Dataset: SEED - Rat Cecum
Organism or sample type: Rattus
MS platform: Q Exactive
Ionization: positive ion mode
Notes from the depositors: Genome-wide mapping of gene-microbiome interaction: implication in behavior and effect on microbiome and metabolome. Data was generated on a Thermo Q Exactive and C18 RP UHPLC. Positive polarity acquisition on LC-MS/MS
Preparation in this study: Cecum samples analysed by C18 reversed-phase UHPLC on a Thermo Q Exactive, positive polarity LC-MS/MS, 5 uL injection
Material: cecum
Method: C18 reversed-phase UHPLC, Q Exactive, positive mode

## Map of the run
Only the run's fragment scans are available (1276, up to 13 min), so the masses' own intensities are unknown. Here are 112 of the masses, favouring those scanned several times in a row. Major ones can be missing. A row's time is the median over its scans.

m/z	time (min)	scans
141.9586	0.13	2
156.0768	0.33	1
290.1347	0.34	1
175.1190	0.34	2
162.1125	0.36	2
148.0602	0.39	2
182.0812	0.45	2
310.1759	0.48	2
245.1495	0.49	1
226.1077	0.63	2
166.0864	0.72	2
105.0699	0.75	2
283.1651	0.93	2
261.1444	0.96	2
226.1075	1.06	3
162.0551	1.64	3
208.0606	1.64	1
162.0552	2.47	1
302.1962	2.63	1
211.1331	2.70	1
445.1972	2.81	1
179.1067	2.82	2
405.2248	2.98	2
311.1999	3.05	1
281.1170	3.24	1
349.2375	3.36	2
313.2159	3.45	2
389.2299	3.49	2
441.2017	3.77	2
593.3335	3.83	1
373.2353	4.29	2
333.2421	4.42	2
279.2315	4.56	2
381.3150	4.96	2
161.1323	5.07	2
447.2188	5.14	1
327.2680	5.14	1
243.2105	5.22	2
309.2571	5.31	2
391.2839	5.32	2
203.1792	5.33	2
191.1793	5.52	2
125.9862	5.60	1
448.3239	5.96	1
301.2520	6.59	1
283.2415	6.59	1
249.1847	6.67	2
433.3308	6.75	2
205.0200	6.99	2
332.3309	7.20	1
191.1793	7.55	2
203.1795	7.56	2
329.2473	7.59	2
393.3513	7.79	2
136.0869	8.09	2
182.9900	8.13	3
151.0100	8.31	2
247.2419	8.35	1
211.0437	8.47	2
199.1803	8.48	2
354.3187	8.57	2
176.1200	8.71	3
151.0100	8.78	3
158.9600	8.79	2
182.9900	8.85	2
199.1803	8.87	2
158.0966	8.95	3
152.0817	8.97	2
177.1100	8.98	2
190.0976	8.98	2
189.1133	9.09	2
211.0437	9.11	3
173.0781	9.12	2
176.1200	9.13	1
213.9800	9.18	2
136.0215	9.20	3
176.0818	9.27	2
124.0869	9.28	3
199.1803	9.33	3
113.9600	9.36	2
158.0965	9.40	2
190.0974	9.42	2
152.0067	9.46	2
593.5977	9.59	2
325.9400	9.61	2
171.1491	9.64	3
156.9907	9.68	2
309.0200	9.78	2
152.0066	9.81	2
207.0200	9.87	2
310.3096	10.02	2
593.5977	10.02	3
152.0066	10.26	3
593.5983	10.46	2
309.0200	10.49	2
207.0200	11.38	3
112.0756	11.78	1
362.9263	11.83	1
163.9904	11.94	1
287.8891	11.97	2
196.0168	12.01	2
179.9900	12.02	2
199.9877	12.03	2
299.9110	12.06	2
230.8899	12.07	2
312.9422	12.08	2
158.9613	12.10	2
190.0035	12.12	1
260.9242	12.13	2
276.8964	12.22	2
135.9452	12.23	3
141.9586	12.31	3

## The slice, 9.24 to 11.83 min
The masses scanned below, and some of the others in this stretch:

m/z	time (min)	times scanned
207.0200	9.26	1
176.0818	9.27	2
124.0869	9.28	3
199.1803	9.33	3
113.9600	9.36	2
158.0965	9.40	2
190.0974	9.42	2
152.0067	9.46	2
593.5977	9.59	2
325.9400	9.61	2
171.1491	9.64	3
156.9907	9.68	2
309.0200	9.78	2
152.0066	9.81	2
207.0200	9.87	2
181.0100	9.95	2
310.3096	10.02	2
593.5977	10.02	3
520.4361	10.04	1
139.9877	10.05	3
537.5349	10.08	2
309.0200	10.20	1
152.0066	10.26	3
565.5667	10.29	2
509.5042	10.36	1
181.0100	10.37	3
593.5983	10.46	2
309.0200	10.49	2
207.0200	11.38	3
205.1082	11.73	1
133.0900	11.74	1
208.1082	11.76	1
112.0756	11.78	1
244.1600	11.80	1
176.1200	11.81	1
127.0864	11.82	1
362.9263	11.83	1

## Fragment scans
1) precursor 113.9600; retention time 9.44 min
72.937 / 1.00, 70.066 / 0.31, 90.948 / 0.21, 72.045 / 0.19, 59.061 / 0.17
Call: Reads as inorganic or metal-containing ion. A better scan would help confirm this.

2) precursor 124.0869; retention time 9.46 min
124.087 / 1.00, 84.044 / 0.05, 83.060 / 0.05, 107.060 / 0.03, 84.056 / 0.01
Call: Ion formula C6H10N3+; adduct and structure open. Class: Diazines.
Assigned peaks: 124.087 = C6H10N3+ (precursor) | 107.060 = C6H7N2+ | 84.056 = C3H6N3+ | 83.060 = C4H7N2+

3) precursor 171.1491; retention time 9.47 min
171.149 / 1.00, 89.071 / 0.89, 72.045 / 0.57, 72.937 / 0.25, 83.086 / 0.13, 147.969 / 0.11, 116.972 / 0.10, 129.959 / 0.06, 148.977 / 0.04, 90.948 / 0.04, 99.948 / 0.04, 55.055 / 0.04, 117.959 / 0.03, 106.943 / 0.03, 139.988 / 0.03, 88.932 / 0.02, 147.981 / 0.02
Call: Tentatively 3-Cyclohexyl-1,1-dimethylurea, CN(C)C(=O)NC1CCCCC1 (C9H18N2O, [M+H]+).
Possible structures for C9H18N2O [M+H]+ (probability): 59% 3-Cyclohexyl-1,1-dimethylurea, CN(C)C(=O)NC1CCCCC1 | 41% something else
Assigned peaks: 171.149 = C9H19N2O+ (precursor) | 89.071 = C3H9N2O+ | 83.086 = C6H11+ | 72.045 = C3H6NO+

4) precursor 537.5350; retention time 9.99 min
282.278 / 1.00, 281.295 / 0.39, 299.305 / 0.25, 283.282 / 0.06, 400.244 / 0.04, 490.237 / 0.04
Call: Tentatively N-[2-(hexadecanoylamino)ethyl]hexadecanamide, CCCCCCCCCCCCCCCC(=O)NCCNC(=O)CCCCCCCCCCCCCCC or a related isomer (C34H68N2O2, [M+H]+).
Assigned peaks: 299.305 = C18H39N2O+ | 282.278 = C18H36NO+ | 281.295 = C18H37N2+

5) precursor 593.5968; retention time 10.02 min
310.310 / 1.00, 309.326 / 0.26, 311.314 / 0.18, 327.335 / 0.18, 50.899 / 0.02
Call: [M+H]+ of C38H76N2O2; probably CCCCCCCCCCCCCCCCCC(=O)NCCNC(=O)CCCCCCCCCCCCCCCCC or a near isomer. Class: Fatty Acyls.
Assigned peaks: 310.310 = C20H40NO+ | 309.326 = C20H41N2+

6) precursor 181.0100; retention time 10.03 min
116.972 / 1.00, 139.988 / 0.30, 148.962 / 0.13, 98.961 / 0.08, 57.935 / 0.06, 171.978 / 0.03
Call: Reads as inorganic or metal-containing ion.

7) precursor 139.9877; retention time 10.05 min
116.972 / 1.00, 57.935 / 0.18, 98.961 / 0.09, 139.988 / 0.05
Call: Reads as inorganic or metal-containing ion.

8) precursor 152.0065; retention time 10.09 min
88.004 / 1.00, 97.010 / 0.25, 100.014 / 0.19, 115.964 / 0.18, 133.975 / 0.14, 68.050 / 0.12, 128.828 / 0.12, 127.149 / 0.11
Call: Unknown.

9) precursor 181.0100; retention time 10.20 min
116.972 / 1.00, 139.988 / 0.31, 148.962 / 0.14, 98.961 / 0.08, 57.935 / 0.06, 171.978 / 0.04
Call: Reads as inorganic or metal-containing ion.

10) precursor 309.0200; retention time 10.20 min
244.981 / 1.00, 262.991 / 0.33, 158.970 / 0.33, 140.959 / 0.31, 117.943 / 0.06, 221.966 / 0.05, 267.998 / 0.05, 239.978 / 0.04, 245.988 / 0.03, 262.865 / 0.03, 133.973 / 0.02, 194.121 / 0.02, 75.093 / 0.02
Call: Reads as inorganic or metal-containing ion.

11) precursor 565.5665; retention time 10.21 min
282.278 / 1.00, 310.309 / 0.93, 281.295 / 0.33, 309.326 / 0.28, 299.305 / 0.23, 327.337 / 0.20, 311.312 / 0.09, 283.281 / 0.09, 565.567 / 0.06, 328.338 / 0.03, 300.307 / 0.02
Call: [M+H]+ of C36H72N2O2; probably N-[2-(hexadecanoylamino)ethyl]octadecanamide, CCCCCCCCCCCCCCCCCC(=O)NCCNC(=O)CCCCCCCCCCCCCCC or a near isomer.
Assigned peaks: 565.567 = C36H73N2O2+ (precursor) | 327.337 = C20H43N2O+ | 309.326 = C20H41N2+ | 299.305 = C18H39N2O+ | 282.278 = C18H36NO+ | 281.295 = C18H37N2+

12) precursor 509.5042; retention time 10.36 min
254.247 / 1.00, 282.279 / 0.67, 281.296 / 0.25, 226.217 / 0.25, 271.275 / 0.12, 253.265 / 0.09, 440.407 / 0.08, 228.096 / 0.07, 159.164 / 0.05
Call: Likely formula C32H64N2O2 ([M+H]+, ion C32H65N2O2+). Class: Fatty Acyls.
Possible structures for C32H64N2O2 [M+H]+ (probability): 50% N-[2-(tetradecanoylamino)ethyl]hexadecanamide, CCCCCCCCCCCCCCCC(=O)NCCNC(=O)CCCCCCCCCCCCC | 50% something else
Assigned peaks: 282.279 = C18H36NO+ | 281.296 = C18H37N2+ | 271.275 = C16H35N2O+ | 254.247 = C16H32NO+ | 253.265 = C16H33N2+ | 226.217 = C14H28NO+

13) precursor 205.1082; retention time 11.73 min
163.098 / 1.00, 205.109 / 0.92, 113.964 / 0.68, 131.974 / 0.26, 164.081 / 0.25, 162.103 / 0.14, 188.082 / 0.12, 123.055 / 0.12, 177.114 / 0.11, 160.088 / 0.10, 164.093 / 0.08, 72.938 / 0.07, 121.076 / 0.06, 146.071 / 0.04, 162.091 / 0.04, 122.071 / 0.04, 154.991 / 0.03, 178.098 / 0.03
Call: Ion formula C10H13N4O+; adduct and structure open. Another ion of the same compound would help confirm this.
Assigned peaks: 205.109 = C10H13N4O+ (precursor) | 188.082 = C10H10N3O+ | 164.081 = C8H10N3O+ | 163.098 = C8H11N4+ | 162.103 = C9H12N3+ | 160.088 = C9H10N3+ | 146.071 = C8H8N3+ | 123.055 = C6H7N2O+ | 121.076 = C7H9N2+

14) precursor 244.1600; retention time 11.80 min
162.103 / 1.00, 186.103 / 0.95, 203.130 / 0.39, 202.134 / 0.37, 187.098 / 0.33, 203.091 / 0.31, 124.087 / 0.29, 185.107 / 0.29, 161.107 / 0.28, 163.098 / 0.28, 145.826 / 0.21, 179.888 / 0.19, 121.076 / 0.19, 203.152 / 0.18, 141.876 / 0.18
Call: By mass alone: 124.087 C6H10N3+.

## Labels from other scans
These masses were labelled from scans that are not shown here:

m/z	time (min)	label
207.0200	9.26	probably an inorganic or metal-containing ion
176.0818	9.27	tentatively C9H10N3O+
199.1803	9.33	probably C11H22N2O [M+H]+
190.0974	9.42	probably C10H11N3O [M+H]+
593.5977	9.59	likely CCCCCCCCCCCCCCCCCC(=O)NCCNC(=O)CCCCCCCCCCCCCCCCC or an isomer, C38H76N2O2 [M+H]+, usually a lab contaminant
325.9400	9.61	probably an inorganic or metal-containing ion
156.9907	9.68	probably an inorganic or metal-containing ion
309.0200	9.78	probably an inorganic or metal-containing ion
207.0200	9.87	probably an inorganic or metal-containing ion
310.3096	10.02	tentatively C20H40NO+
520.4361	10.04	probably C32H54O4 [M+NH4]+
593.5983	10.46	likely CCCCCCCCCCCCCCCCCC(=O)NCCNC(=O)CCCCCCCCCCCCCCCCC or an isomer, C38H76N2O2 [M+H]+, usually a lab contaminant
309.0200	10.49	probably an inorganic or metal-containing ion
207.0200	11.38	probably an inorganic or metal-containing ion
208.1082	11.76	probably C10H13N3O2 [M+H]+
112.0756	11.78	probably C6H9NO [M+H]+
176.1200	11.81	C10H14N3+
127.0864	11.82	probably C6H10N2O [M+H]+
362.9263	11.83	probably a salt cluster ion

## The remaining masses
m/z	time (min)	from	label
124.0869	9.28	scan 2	C6H10N3+
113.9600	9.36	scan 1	probably an inorganic or metal-containing ion
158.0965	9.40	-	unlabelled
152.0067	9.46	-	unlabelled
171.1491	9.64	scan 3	tentatively 3-Cyclohexyl-1,1-dimethylurea, C9H18N2O [M+H]+
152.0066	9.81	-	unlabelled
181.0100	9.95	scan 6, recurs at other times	probably an inorganic or metal-containing ion (perhaps background, or a peak's tail)
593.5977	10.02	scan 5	likely CCCCCCCCCCCCCCCCCC(=O)NCCNC(=O)CCCCCCCCCCCCCCCCC or an isomer, C38H76N2O2 [M+H]+, usually a lab contaminant
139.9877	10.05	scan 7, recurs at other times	probably an inorganic or metal-containing ion (perhaps background, or a peak's tail)
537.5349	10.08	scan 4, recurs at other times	tentatively N-[2-(hexadecanoylamino)ethyl]hexadecanamide or an isomer, C34H68N2O2 [M+H]+, usually a lab contaminant (perhaps background, or a peak's tail)
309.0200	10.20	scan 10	probably an inorganic or metal-containing ion
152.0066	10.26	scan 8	unlabelled
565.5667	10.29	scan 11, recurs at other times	likely N-[2-(hexadecanoylamino)ethyl]octadecanamide or an isomer, C36H72N2O2 [M+H]+, usually a lab contaminant (perhaps background, or a peak's tail)
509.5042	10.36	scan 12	probably C32H64N2O2 [M+H]+
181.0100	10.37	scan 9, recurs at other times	probably an inorganic or metal-containing ion (perhaps background, or a peak's tail)
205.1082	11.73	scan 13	probably C10H13N4O+
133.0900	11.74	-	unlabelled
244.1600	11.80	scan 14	unlabelled